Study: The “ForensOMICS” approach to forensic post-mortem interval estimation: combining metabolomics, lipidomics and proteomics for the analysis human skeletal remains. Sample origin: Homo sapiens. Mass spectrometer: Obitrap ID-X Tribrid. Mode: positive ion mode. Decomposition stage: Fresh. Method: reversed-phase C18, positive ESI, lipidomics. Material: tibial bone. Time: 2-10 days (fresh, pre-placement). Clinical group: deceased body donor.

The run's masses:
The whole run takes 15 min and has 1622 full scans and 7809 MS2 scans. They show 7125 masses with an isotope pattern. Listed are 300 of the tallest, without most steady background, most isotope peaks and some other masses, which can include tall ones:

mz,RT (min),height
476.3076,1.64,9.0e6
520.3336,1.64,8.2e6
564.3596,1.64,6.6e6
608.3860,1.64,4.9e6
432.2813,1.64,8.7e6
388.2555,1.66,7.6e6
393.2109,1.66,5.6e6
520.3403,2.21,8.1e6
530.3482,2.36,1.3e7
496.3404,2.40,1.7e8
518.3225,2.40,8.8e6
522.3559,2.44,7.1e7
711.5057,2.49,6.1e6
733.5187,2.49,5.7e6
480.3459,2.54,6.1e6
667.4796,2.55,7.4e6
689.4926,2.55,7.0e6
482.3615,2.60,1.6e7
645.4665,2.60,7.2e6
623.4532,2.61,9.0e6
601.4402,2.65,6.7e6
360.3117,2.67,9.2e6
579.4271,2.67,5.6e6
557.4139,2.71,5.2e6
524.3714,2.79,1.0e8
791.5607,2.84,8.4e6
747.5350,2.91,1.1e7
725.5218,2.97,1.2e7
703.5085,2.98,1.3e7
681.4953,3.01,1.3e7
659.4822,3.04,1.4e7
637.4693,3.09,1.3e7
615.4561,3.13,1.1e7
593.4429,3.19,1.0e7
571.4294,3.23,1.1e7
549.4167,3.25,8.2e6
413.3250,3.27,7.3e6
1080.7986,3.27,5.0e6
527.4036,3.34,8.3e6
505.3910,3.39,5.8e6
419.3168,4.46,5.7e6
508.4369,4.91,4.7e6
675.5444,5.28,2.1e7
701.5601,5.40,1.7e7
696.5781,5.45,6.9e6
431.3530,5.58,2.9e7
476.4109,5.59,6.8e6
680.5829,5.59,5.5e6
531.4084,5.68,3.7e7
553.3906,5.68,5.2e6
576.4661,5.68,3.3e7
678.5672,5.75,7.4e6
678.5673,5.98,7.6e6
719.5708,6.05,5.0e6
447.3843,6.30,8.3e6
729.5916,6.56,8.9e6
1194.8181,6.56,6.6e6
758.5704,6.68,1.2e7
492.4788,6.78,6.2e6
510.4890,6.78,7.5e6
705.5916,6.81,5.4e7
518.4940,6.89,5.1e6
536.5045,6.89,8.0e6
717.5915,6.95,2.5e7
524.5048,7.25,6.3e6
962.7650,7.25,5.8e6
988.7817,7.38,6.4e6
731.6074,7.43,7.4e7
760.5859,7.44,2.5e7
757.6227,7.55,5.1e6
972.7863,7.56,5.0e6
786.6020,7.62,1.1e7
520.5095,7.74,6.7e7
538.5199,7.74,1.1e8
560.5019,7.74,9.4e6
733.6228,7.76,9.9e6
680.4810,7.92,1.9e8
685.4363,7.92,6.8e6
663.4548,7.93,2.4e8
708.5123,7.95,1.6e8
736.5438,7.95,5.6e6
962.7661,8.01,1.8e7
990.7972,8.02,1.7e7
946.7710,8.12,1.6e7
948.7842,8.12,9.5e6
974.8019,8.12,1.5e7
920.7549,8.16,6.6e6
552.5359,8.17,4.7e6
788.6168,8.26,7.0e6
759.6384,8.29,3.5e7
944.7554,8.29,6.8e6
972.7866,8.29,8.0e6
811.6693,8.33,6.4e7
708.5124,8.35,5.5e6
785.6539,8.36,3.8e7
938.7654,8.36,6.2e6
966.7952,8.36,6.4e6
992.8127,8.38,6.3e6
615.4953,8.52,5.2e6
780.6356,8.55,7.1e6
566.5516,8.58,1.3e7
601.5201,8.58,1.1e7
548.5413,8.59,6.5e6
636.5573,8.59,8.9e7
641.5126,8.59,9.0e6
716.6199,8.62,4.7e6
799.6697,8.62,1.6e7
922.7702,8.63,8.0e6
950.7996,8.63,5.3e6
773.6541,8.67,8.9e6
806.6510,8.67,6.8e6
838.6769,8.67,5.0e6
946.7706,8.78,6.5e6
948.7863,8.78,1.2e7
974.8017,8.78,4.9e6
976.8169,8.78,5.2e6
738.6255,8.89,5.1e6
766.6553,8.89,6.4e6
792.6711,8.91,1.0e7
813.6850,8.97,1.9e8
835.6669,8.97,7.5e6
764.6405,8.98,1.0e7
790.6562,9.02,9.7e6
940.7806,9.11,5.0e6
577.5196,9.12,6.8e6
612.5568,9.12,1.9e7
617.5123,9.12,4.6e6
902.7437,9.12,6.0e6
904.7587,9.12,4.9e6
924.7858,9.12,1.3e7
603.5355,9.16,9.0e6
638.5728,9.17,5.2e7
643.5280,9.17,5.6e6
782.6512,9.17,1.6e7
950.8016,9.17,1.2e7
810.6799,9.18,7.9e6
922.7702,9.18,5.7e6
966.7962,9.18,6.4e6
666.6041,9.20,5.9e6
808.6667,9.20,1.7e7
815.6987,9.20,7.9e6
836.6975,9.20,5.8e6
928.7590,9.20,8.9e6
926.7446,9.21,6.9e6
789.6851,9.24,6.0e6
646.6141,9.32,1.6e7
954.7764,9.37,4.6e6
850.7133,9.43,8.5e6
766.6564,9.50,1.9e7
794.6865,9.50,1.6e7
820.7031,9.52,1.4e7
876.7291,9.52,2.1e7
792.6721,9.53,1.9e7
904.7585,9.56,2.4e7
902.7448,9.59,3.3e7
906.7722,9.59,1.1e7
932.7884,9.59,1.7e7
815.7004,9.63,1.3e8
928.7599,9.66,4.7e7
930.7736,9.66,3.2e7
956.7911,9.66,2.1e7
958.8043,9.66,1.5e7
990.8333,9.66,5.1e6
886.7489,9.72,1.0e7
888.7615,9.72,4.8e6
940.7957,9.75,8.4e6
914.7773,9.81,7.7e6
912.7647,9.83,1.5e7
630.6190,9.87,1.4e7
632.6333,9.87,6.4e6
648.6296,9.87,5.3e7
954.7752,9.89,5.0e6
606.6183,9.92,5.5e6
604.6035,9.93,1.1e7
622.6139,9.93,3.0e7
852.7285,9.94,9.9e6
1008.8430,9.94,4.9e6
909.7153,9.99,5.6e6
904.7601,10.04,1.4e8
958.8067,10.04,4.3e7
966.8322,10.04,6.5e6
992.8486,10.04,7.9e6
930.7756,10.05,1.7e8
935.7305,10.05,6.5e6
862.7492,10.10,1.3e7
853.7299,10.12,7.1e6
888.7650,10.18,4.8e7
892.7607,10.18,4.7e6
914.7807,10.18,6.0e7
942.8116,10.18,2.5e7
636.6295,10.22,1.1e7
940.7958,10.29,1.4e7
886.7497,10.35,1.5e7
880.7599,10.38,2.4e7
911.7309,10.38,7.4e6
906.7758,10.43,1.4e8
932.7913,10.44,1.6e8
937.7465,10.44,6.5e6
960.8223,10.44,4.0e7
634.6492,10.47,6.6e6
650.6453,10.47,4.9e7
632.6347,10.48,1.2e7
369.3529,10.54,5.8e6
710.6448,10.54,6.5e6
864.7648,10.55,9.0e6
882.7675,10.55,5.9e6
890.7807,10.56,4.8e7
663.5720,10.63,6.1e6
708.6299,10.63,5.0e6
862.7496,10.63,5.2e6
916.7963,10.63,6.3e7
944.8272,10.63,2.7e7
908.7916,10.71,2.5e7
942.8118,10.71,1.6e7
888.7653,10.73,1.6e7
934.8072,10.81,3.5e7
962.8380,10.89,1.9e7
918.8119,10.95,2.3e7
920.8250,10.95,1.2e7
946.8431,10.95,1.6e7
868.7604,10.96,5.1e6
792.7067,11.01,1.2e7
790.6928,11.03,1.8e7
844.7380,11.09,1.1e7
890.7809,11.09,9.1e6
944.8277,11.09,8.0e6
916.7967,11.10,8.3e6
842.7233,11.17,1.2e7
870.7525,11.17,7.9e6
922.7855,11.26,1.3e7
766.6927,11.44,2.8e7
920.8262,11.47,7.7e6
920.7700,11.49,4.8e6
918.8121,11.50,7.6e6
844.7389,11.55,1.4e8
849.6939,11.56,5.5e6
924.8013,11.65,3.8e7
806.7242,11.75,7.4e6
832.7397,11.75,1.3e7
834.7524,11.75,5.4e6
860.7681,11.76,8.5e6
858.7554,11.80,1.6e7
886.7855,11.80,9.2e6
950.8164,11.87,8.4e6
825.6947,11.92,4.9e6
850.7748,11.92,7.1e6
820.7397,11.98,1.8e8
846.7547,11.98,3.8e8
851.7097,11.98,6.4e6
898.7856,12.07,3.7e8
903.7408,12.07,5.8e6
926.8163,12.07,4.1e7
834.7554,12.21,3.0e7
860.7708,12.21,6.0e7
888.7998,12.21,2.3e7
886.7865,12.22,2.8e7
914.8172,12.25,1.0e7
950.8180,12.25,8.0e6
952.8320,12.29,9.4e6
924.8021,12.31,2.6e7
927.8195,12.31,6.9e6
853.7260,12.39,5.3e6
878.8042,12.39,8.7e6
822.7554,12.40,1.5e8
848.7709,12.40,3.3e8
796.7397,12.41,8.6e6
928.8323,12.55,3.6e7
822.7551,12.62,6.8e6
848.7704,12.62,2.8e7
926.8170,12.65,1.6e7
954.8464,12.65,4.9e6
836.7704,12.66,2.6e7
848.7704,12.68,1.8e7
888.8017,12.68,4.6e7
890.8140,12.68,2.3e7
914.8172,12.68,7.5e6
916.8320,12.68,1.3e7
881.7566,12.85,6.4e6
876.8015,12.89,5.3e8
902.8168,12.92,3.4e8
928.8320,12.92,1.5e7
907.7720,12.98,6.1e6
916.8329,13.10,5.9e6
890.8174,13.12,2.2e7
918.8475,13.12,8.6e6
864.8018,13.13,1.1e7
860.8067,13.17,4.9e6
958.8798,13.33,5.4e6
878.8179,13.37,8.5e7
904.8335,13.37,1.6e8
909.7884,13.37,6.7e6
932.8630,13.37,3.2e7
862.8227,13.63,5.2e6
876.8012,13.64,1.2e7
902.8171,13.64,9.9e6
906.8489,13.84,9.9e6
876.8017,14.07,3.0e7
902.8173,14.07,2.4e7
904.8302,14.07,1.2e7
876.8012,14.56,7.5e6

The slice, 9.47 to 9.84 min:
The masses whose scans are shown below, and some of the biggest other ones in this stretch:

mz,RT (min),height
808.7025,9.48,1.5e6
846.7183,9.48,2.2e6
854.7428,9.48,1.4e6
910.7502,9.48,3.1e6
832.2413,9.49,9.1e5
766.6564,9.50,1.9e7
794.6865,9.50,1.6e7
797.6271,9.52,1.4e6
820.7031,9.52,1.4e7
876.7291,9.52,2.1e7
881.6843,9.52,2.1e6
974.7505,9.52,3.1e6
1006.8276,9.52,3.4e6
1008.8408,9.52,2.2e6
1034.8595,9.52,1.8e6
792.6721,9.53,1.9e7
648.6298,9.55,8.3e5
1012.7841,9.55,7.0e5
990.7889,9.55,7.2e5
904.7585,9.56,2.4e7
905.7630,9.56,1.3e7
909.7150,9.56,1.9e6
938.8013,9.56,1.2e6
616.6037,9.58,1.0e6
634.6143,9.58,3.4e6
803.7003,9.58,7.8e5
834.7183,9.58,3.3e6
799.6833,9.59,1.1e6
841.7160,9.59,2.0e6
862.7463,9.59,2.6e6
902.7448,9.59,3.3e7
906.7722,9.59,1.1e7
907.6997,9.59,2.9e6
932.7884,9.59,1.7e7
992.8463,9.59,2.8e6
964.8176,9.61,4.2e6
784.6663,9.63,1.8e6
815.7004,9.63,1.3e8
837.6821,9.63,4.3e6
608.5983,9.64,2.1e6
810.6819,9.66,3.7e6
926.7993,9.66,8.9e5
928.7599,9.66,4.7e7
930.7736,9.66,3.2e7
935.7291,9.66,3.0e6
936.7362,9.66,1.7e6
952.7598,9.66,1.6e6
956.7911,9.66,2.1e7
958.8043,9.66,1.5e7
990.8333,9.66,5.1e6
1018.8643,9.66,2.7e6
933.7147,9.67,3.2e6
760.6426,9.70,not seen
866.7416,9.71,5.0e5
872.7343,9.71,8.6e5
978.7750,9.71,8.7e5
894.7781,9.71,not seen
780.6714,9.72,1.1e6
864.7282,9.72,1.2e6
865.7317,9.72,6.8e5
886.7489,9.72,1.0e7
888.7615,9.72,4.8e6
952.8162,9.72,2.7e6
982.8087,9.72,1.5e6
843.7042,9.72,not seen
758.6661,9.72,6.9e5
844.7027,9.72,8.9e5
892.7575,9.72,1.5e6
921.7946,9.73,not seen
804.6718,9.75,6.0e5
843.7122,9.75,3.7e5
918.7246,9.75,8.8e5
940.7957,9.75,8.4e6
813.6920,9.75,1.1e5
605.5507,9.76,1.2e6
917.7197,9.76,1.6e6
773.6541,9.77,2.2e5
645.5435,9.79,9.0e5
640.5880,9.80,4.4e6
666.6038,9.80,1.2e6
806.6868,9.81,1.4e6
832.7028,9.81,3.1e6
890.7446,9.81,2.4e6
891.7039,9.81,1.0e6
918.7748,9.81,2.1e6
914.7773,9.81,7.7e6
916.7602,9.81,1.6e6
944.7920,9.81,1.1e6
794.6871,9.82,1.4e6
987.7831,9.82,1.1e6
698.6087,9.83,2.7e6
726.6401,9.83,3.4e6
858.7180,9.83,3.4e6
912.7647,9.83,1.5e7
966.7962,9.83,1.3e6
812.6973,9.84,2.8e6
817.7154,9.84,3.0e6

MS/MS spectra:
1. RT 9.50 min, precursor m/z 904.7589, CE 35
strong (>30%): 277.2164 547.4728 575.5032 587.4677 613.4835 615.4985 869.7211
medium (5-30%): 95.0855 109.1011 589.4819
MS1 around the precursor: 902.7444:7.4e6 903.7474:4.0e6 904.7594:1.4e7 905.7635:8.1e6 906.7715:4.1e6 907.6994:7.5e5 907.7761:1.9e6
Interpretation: Ion formula probably C55H102NO8+.
Peak assignments:
- 95.0855: C7H11+
- 109.1011: C8H13+
- 277.2164: C18H29O2+
- 547.4728: C35H63O4+
- 575.5032: C37H67O4+
- 587.4677: C37H63O5+
- 589.4819: C37H65O5+
- 615.4985: C39H67O5+
- 869.7211: C55H97O7+ loss of H2O + NH3

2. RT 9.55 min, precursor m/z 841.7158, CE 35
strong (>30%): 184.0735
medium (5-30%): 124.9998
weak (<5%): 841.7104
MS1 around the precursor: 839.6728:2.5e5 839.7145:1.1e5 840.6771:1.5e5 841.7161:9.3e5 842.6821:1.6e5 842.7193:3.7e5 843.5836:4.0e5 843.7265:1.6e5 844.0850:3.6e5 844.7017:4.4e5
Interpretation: [M+H]+ of SM 44:2;O2, C49H97N2O6P. Estimated probability 1.00.
Peak assignments:
- 124.9998: C2H6O4P+
- 184.0735: C5H15NO4P+
- 841.7104: C49H98N2O6P+ precursor

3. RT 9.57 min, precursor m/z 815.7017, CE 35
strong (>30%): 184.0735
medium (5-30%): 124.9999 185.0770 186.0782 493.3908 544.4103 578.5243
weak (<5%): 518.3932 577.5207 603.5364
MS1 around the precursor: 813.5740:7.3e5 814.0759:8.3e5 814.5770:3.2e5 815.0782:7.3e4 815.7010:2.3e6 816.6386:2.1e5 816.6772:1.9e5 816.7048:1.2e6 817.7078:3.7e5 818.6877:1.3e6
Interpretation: SM 42:1;O2, C47H95N2O6P, [M+H]+; sphingomyelin by its class-specific fragments. Sum composition; the individual chains are not resolved.
Peak assignments:
- 124.9999: C2H6O4P+
- 184.0735: C5H15NO4P+
- 544.4103: C30H59NO5P+

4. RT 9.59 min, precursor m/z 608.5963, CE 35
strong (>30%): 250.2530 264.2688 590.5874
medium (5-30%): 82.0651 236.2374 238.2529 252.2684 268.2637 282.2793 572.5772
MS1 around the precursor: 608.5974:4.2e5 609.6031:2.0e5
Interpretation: [M+H]+ of Cer 39:1;O2, C39H77NO3 (rule-based lipid annotation).
Peak assignments:
- 82.0651: C5H8N+
- 236.2374: C16H30N+
- 238.2529: C16H32N+
- 250.2530: C17H32N+
- 252.2684: C17H34N+
- 264.2688: C18H34N+
- 268.2637: C17H34NO+
- 282.2793: C18H36NO+
- 572.5772: C39H74NO+ loss of 2 H2O
- 590.5874: C39H76NO2+ loss of H2O

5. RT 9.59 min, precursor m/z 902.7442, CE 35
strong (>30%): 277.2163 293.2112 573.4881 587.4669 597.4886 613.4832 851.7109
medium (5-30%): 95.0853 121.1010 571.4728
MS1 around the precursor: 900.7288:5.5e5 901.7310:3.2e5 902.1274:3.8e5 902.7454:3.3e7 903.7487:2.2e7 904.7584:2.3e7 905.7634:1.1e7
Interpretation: Ion C55H100NO8+, likely [M+NH4]+ of C55H96O8; structure open. Estimated probability 0.94.
Peak assignments:
- 95.0853: C7H11+
- 121.1010: C9H13+
- 277.2163: C18H29O2+
- 293.2112: C18H29O3+
- 571.4728: C37H63O4+
- 573.4881: C37H65O4+
- 587.4669: C37H63O5+
- 597.4886: C39H65O4+
- 613.4832: C39H65O5+

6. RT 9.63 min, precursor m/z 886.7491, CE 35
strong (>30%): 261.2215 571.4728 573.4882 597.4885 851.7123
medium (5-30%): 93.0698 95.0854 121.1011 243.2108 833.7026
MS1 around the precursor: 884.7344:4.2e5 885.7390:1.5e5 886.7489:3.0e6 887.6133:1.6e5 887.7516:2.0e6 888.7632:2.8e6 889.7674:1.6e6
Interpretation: Ion C55H100NO7+, likely [M+NH4]+ of C55H96O7; structure open. Estimated probability 0.94.
Peak assignments:
- 93.0698: C7H9+
- 95.0854: C7H11+
- 121.1011: C9H13+
- 243.2108: C18H27+
- 261.2215: C18H29O+
- 571.4728: C37H63O4+
- 573.4882: C37H65O4+
- 597.4885: C39H65O4+
- 833.7026: C55H93O5+ loss of 2 H2O + NH3
- 851.7123: C55H95O6+ loss of H2O + NH3

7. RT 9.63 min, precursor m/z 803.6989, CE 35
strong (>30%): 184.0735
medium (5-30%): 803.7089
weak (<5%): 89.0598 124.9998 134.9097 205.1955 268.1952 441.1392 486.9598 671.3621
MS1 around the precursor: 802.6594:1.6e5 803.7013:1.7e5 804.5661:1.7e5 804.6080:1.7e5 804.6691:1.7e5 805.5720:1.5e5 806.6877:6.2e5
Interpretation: SM 41:0;O2, C46H95N2O6P, [M+H]+; sphingomyelin by its class-specific fragments.
Peak assignments:
- 124.9998: C2H6O4P+
- 184.0735: C5H15NO4P+
- 803.7089: C46H96N2O6P+ precursor

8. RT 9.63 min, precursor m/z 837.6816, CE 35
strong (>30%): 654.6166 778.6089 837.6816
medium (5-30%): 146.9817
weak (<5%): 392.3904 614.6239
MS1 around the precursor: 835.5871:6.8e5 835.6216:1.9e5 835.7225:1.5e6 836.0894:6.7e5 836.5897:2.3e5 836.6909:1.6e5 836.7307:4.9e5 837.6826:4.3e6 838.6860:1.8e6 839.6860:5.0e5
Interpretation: Elutes with scan 3, and the two masses fit one molecule, C47H95N2O6P, as [M+H]+ there and [M+Na]+ here. Probably SM 42:1;O2, C47H95N2O6P, as [M+Na]+. Estimated probability 0.82.
Peak assignments:
- 146.9817: C2H5NaO4P+
- 614.6239: C42H80NO+
- 778.6089: C44H86NNaO6P+ loss of C3H9N
- 837.6816: C47H95N2NaO6P+ precursor

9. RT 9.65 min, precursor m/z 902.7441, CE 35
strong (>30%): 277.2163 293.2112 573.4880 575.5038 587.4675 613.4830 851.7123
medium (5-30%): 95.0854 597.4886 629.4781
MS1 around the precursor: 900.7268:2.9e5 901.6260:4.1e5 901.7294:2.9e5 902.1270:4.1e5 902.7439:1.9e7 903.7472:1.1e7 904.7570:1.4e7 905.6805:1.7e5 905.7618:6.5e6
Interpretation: Ion C55H100NO8+, likely [M+NH4]+ of C55H96O8; structure open. Estimated probability 0.95.
Peak assignments:
- 95.0854: C7H11+
- 277.2163: C18H29O2+
- 293.2112: C18H29O3+
- 573.4880: C37H65O4+
- 575.5038: C37H67O4+
- 587.4675: C37H63O5+
- 597.4886: C39H65O4+
- 613.4830: C39H65O5+
- 629.4781: C39H65O6+

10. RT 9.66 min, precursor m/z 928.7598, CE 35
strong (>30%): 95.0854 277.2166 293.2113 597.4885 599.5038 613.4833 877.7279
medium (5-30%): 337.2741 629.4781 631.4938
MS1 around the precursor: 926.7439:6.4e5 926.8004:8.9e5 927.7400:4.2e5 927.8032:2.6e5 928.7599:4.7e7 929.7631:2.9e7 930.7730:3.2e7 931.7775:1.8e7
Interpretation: Ion C57H102NO8+, likely [M+NH4]+ of C57H98O8; structure open. Estimated probability 0.86.
Peak assignments:
- 95.0854: C7H11+
- 277.2166: C18H29O2+
- 293.2113: C18H29O3+
- 337.2741: C21H37O3+
- 597.4885: C39H65O4+
- 599.5038: C39H67O4+
- 613.4833: C39H65O5+
- 629.4781: C39H65O6+
- 631.4938: C39H67O6+

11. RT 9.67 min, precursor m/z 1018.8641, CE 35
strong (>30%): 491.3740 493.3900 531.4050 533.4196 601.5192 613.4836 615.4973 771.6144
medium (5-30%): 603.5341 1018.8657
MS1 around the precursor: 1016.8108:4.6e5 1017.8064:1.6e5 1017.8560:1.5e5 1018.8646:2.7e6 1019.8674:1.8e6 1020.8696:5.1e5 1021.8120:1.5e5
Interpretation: Unassigned.

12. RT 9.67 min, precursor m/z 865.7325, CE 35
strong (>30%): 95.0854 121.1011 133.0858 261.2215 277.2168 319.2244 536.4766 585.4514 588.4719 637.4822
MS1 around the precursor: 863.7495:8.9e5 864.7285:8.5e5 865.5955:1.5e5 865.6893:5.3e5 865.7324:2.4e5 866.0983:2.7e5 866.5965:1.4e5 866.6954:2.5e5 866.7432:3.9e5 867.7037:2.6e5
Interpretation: Fragments with one fitting formula: 133.0858 C6H13O3+, 121.1011 C9H13+, 95.0854 C7H11+. Commonly read as 133.0858 (polyethylene glycol unit), though other structures fit. The spectrum may be mixed.

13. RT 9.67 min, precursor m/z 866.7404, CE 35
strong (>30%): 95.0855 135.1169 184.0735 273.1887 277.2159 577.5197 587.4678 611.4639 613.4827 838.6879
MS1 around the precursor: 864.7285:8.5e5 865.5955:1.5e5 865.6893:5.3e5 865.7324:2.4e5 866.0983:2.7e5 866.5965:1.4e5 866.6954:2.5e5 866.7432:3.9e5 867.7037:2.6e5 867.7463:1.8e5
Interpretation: Fragments with one fitting formula: 135.1169 C10H15+, 95.0855 C7H11+. The spectrum may be mixed.

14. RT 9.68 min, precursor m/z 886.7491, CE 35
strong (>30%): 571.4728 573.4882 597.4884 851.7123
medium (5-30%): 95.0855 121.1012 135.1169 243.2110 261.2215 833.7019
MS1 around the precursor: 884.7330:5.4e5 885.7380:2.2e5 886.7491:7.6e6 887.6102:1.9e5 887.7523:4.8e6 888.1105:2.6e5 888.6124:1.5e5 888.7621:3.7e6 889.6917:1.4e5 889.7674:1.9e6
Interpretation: Ion C55H100NO7+, likely [M+NH4]+ of C55H96O7; structure open. Estimated probability 0.95.
Peak assignments:
- 95.0855: C7H11+
- 121.1012: C9H13+
- 135.1169: C10H15+
- 243.2110: C18H27+
- 261.2215: C18H29O+
- 571.4728: C37H63O4+
- 573.4882: C37H65O4+
- 597.4884: C39H65O4+
- 833.7019: C55H93O5+ loss of 2 H2O + NH3
- 851.7123: C55H95O6+ loss of H2O + NH3

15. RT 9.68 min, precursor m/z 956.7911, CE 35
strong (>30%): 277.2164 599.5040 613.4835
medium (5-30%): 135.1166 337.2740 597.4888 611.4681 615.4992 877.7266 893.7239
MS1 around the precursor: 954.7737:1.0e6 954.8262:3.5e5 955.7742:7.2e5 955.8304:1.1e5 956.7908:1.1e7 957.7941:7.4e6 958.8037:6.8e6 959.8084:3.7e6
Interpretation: Ion C59H106NO8+, likely [M+NH4]+ of C59H102O8; structure open. Estimated probability 0.91.
Peak assignments:
- 135.1166: C10H15+
- 277.2164: C18H29O2+
- 337.2740: C21H37O3+
- 597.4888: C39H65O4+
- 599.5040: C39H67O4+
- 611.4681: C39H63O5+
- 613.4835: C39H65O5+
- 615.4992: C39H67O5+
- 877.7266: C57H97O6+
- 893.7239: C57H97O7+

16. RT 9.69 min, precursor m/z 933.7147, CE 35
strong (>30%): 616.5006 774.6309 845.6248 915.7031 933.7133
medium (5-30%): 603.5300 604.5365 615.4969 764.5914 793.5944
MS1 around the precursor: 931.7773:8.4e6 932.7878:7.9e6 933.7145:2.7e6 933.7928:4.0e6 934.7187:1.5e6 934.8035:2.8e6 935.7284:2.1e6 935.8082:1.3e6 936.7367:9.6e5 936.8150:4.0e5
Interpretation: Elutes with scan 10, and together they fit one molecule, C57H98O8, as [M+NH4]+ there and [M+Na]+ here. The ion is then C57H98NaO8+.
Peak assignments:
- 603.5300: C37H72NaO4+
- 845.6248: C52H86NaO7+ loss of C5H12O
- 915.7031: C57H96NaO7+ loss of H2O
- 933.7133: C57H98NaO8+ precursor

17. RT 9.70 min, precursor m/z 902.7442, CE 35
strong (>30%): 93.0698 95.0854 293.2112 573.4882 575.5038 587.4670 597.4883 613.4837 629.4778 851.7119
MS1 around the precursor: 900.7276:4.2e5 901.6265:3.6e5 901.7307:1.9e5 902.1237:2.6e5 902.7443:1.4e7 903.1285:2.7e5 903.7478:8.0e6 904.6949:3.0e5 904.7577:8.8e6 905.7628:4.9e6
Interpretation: Ion C55H100NO8+, likely [M+NH4]+ of C55H96O8; structure open. Estimated probability 0.94.
Peak assignments:
- 93.0698: C7H9+
- 95.0854: C7H11+
- 293.2112: C18H29O3+
- 573.4882: C37H65O4+
- 575.5038: C37H67O4+
- 587.4670: C37H63O5+
- 597.4883: C39H65O4+
- 613.4837: C39H65O5+
- 629.4778: C39H65O6+

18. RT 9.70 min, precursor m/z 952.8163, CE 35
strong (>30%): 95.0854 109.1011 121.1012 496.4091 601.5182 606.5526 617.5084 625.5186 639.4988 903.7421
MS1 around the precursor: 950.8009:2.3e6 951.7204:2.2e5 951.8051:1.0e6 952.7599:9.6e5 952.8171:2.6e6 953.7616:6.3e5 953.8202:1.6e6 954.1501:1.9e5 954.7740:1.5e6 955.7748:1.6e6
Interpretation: Fragments with one fitting formula: 121.1012 C9H13+, 109.1011 C8H13+, 95.0854 C7H11+.

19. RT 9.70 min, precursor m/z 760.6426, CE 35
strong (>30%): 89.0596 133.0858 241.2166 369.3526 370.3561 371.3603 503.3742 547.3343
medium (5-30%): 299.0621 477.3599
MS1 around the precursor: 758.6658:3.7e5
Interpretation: Fragments with one fitting formula: 133.0858 C6H13O3+, 89.0596 C4H9O2+. Commonly read as 133.0858 (polyethylene glycol unit), 89.0596 (polyethylene glycol unit), though other structures fit.

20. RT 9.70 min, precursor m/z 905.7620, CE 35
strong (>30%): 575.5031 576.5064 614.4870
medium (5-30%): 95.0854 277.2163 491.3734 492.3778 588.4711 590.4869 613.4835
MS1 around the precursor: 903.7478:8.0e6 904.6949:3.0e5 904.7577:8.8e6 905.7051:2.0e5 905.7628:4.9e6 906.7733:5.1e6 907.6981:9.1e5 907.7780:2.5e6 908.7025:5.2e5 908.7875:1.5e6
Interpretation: Ion formula probably C55H102NO8+. What was isolated is the M+1 isotope of that ion.

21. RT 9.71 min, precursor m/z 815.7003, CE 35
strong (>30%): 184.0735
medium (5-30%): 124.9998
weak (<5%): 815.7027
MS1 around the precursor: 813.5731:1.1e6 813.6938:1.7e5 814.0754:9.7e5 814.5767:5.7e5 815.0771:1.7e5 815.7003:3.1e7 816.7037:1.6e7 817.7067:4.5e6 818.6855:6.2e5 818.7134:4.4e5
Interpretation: Ion C47H96N2O6P+, likely [M+H]+ of C47H95N2O6P; structure open. Estimated probability 0.91.
Peak assignments:
- 124.9998: C2H6O4P+
- 184.0735: C5H15NO4P+
- 815.7027: C47H96N2O6P+ precursor

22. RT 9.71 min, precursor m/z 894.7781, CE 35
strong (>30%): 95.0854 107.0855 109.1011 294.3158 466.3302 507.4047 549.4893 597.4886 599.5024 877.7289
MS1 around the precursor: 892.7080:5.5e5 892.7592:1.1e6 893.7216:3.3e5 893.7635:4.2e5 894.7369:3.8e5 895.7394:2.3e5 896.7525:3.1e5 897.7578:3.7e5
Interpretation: Ion formula probably C54H104NO8+. This scan alone may not settle the call. Estimated probability 0.74.
Peak assignments:
- 95.0854: C7H11+
- 107.0855: C8H11+
- 109.1011: C8H13+
- 294.3158: C20H40N+
- 466.3302: C30H44NO3+
- 507.4047: C31H55O5+
- 549.4893: C35H65O4+

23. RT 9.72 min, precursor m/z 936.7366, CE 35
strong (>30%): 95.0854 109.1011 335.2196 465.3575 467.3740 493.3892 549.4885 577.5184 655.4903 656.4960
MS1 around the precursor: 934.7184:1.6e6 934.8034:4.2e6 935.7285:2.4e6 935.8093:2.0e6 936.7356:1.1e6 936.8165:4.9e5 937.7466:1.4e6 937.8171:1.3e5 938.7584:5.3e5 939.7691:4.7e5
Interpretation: Ion formula probably C57H100NaO8+.

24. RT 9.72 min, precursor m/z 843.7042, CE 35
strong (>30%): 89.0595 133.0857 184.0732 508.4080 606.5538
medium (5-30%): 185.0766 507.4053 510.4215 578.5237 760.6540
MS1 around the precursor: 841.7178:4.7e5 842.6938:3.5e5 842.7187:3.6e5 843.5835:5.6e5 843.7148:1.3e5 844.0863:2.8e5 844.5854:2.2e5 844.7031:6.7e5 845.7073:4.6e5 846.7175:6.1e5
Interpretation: Fragments with one fitting formula: 133.0857 C6H13O3+, 89.0595 C4H9O2+. Commonly read as 133.0857 (polyethylene glycol unit), 89.0595 (polyethylene glycol unit), though other structures fit.

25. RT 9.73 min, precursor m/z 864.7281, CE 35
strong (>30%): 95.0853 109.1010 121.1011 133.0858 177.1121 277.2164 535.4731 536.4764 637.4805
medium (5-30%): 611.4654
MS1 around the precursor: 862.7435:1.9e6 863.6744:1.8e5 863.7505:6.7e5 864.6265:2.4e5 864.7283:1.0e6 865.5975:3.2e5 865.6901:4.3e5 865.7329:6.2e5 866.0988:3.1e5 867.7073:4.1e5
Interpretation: Fragments with one fitting formula: 133.0858 C6H13O3+, 121.1011 C9H13+, 109.1010 C8H13+, 95.0853 C7H11+. Commonly read as 133.0858 (polyethylene glycol unit), though other structures fit.

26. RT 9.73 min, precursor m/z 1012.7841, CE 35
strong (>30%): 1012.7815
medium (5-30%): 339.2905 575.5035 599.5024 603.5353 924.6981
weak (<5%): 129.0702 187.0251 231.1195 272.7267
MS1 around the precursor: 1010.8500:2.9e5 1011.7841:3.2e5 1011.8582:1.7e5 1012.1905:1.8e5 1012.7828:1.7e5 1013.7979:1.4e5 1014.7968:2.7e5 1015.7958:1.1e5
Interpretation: Fragments with one fitting formula: 129.0702 C10H9+. The spectrum may be mixed.

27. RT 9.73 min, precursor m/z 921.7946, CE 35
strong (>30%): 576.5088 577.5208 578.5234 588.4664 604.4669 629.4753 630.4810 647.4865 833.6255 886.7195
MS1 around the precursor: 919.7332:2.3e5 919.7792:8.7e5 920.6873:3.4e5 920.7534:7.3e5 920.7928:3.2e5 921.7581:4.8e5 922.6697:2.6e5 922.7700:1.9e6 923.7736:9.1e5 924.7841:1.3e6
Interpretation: Unknown.

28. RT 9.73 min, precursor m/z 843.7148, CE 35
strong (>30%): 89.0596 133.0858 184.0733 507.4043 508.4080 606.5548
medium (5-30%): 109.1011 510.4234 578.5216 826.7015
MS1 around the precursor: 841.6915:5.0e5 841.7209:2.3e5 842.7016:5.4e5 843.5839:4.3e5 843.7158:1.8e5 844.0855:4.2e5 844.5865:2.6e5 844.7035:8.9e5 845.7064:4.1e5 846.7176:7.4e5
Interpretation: Ion formula probably C49H98N2O6P+. What was isolated is the M+2 isotope of that ion. The spectrum may be mixed.

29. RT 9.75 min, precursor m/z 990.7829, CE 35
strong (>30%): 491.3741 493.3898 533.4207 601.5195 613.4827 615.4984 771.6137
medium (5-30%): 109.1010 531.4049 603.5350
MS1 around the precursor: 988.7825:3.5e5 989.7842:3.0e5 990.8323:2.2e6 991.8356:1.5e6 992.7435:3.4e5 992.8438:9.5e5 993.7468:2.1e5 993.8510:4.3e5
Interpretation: Fragments with one fitting formula: 109.1010 C8H13+.

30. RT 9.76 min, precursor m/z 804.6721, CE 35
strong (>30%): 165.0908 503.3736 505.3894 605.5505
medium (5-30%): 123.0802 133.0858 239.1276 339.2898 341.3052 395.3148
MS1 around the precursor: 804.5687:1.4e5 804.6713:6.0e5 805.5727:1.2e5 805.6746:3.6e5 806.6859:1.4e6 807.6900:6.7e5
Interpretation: Ion formula probably C49H90NO7+.
Peak assignments:
- 123.0802: C8H11O+
- 165.0908: C10H13O2+
- 239.1276: C13H19O4+
- 339.2898: C21H39O3+
- 341.3052: C21H41O3+
- 395.3148: C24H43O4+
- 503.3736: C31H51O5+
- 505.3894: C31H53O5+
- 605.5505: C39H73O4+ loss of C10H17NO3

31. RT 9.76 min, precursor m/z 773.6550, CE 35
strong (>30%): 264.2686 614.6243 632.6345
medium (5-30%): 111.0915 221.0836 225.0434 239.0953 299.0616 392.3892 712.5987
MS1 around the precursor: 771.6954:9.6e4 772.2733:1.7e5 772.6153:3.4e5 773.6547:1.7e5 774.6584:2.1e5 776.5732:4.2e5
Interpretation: Neutral losses: C2H8NO4P to 632.6345. Fragments with one fitting formula: 111.0915 C6H11N2+.

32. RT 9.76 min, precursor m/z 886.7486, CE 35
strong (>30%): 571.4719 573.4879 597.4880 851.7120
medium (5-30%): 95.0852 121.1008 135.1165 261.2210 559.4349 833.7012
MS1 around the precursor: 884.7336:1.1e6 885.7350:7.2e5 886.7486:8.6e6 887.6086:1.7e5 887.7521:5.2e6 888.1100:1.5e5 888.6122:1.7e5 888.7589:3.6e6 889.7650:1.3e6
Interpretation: Ion C55H100NO7+, likely [M+NH4]+ of C55H96O7; structure open. Estimated probability 0.95.
Peak assignments:
- 95.0852: C7H11+
- 121.1008: C9H13+
- 135.1165: C10H15+
- 261.2210: C18H29O+
- 559.4349: C35H59O5+
- 571.4719: C37H63O4+
- 573.4879: C37H65O4+
- 597.4880: C39H65O4+
- 833.7012: C55H93O5+ loss of 2 H2O + NH3
- 851.7120: C55H95O6+ loss of H2O + NH3

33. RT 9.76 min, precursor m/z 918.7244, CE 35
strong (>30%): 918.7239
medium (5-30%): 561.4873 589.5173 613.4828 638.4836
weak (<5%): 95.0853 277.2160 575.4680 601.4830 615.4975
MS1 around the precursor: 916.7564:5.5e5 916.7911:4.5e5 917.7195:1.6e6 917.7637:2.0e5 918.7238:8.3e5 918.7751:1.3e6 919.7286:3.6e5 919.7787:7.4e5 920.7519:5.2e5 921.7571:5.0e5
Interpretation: Fragments with one fitting formula: 95.0853 C7H11+. The spectrum may be mixed.

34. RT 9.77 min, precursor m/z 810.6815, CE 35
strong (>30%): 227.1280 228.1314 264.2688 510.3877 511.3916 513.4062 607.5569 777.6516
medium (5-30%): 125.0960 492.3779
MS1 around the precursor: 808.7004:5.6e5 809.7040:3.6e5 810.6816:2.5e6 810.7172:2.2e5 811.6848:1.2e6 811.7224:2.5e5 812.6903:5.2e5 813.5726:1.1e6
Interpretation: Level 3: HexCer 18:1;O2/24:1 | C48H91NO8 | [M+H]+.
Peak assignments:
- 125.0960: C8H13O+
- 227.1280: C12H19O4+
- 264.2688: C18H34N+

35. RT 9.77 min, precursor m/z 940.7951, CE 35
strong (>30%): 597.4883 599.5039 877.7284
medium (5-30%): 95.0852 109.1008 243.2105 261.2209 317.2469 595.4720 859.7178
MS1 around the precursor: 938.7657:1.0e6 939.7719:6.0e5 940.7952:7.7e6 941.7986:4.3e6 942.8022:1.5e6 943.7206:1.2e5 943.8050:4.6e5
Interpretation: Ion formula probably C59H106NO7+.
Peak assignments:
- 95.0852: C7H11+
- 109.1008: C8H13+
- 243.2105: C18H27+
- 261.2209: C18H29O+
- 317.2469: C21H33O2+
- 595.4720: C39H63O4+
- 597.4883: C39H65O4+
- 599.5039: C39H67O4+
- 859.7178: C57H95O5+
- 877.7284: C57H97O6+

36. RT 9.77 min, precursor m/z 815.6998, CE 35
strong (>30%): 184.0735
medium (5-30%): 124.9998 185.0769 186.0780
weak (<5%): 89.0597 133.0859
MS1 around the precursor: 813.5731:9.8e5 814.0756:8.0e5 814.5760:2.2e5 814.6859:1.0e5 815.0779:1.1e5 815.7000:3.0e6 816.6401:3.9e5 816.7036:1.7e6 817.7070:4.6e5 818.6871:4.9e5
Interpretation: SM 42:1;O2, C47H95N2O6P, [M+H]+; sphingomyelin by its class-specific fragments. Sum composition; the individual chains are not resolved.
Peak assignments:
- 124.9998: C2H6O4P+
- 184.0735: C5H15NO4P+

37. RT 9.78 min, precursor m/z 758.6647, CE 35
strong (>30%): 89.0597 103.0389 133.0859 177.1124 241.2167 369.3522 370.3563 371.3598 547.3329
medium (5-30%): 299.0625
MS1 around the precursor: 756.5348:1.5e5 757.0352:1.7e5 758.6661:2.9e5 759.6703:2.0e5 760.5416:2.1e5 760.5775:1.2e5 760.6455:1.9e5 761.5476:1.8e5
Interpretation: Fragments with one fitting formula: 133.0859 C6H13O3+, 103.0389 C4H7O3+, 89.0597 C4H9O2+. Commonly read as 133.0859 (polyethylene glycol unit), 89.0597 (polyethylene glycol unit), though other structures fit.

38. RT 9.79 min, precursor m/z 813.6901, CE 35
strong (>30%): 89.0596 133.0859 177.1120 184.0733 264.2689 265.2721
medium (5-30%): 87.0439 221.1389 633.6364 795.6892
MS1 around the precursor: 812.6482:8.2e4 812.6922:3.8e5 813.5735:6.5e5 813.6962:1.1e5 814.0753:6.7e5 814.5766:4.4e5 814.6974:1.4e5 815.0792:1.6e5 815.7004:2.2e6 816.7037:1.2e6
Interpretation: Fragments with one fitting formula: 133.0859 C6H13O3+, 89.0596 C4H9O2+, 87.0439 C4H7O2+. Commonly read as 133.0859 (polyethylene glycol unit), 89.0596 (polyethylene glycol unit), though other structures fit. The spectrum may be mixed.

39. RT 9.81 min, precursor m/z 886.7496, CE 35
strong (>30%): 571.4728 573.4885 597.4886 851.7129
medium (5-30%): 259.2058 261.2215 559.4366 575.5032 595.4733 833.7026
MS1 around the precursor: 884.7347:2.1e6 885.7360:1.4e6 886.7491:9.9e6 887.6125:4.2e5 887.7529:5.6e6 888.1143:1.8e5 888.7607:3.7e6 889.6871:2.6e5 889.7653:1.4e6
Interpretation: Ion C55H100NO7+, likely [M+NH4]+ of C55H96O7; structure open. Estimated probability 0.95.
Peak assignments:
- 259.2058: C18H27O+
- 261.2215: C18H29O+
- 559.4366: C35H59O5+
- 571.4728: C37H63O4+
- 573.4885: C37H65O4+
- 575.5032: C37H67O4+
- 597.4886: C39H65O4+
- 833.7026: C55H93O5+ loss of 2 H2O + NH3
- 851.7129: C55H95O6+ loss of H2O + NH3

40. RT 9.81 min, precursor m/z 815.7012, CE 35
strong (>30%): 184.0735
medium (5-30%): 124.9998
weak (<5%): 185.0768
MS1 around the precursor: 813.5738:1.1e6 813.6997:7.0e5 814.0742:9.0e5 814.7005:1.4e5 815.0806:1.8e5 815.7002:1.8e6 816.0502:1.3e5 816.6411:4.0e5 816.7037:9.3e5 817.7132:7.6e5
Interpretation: Ion C47H96N2O6P+, likely [M+H]+ of C47H95N2O6P; structure open. Estimated probability 0.95. Class: Sphingolipids.
Peak assignments:
- 124.9998: C2H6O4P+
- 184.0735: C5H15NO4P+

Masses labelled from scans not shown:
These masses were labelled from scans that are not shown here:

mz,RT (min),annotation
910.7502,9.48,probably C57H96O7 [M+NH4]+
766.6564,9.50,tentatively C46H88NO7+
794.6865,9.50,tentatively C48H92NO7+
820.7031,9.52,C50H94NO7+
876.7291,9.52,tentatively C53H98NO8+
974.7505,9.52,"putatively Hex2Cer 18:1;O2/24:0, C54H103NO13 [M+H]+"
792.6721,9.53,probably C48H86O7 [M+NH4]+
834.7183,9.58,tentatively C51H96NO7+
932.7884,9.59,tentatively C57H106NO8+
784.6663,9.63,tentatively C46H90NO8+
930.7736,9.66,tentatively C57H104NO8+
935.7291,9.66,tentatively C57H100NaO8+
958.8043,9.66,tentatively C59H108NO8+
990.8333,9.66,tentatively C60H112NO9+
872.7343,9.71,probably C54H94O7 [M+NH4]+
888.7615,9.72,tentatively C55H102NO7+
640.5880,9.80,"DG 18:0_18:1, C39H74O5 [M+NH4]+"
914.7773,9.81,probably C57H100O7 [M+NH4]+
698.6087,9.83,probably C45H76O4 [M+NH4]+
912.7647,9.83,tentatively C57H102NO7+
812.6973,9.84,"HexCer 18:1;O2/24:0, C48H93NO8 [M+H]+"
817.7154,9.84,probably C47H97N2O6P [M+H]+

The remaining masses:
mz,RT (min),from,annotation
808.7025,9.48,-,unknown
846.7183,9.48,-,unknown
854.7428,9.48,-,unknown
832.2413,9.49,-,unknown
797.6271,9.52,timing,probably [M+Na]+ of the molecule that gives 792.6721 (C48H86O7)
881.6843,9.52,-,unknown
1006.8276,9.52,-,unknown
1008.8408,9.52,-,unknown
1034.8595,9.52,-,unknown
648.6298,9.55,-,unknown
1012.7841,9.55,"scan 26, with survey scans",probably an isotope peak of 1011.7839
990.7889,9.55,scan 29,unknown
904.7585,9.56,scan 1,tentatively C55H102NO8+
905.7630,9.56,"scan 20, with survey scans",probably an isotope peak of 904.7585
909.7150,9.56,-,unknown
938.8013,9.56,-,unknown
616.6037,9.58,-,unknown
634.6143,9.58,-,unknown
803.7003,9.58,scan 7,"SM 41:0;O2, C46H95N2O6P [M+H]+"
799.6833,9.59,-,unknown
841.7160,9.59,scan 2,"SM 44:2;O2, C49H97N2O6P [M+H]+"
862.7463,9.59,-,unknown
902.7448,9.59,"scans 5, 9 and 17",probably C55H96O8 [M+NH4]+
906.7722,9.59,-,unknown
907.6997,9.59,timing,probably [M+Na]+ of the molecule that gives 902.7448 (C55H96O8)
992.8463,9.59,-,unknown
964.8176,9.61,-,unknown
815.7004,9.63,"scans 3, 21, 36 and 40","SM 42:1;O2, C47H95N2O6P [M+H]+"
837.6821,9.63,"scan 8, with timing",probably [M+Na]+ of the molecule that gives 815.7004 (SM 42:1;O2)
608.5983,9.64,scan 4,"Cer 39:1;O2, C39H77NO3 [M+H]+"
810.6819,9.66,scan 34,"HexCer 18:1;O2/24:1, C48H91NO8 [M+H]+"
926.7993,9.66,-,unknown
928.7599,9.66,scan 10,probably C57H98O8 [M+NH4]+
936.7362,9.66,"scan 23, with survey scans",probably an isotope peak of 935.7291
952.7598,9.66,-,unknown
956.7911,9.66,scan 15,probably C59H102O8 [M+NH4]+
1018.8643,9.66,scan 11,unknown
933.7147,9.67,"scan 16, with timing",probably [M+Na]+ of the molecule that gives 928.7599 (C57H98O8)
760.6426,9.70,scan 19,unknown
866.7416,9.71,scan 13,unknown
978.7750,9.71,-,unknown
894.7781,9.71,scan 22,"tentatively C54H104NO8+ (not in the survey scan, so doubtful)"
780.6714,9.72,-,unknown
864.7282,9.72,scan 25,unknown
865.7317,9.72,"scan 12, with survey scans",probably an isotope peak of 864.7282
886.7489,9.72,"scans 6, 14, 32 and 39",probably C55H96O7 [M+NH4]+
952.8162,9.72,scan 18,unknown
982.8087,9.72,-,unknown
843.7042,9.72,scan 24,unknown
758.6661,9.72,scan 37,unknown
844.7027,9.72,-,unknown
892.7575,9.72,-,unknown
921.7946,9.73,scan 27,unknown
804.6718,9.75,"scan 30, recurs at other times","tentatively C49H90NO7+ (perhaps background, or a peak's tail)"
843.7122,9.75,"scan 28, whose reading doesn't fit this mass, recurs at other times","unknown (perhaps background, or a peak's tail)"
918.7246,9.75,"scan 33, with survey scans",probably an isotope peak of 917.7197
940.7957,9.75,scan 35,tentatively C59H106NO7+
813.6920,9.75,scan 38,unknown
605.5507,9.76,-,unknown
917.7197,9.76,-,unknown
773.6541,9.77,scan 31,unknown
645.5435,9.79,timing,probably [M+Na]+ of the molecule that gives 640.5880 (DG 18:0_18:1)
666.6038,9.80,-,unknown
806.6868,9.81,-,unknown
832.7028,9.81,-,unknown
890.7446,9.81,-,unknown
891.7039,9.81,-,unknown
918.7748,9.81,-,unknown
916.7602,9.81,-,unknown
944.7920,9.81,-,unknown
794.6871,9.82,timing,probably [M+H-H2O]+ of the molecule that gives 812.6973 (HexCer 18:1;O2/24:0)
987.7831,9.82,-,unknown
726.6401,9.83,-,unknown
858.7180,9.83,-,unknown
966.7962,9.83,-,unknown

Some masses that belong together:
- At 9.53 min, 2 masses probably come from one molecule, C48H86O7: 792.6721 [M+NH4]+ and 797.6271 [M+Na]+.
- At 9.59 min, 2 masses probably come from one molecule, C55H96O8: 902.7448 [M+NH4]+ and 907.6997 [M+Na]+.
- At 9.63 min, 2 masses probably come from one molecule, SM 42:1;O2 (C47H95N2O6P): 815.7004 [M+H]+ and 837.6821 [M+Na]+.
- At 9.66 min, 2 masses probably come from one molecule, C57H98O8: 928.7599 [M+NH4]+ and 933.7147 [M+Na]+.
- At 9.80 min, 2 masses probably come from one molecule, DG 18:0_18:1 (C39H74O5): 640.5880 [M+NH4]+ and 645.5435 [M+Na]+.
- At 9.84 min, 2 masses probably come from one molecule, HexCer 18:1;O2/24:0 (C48H93NO8): 812.6973 [M+H]+ and 794.6871 [M+H-H2O]+.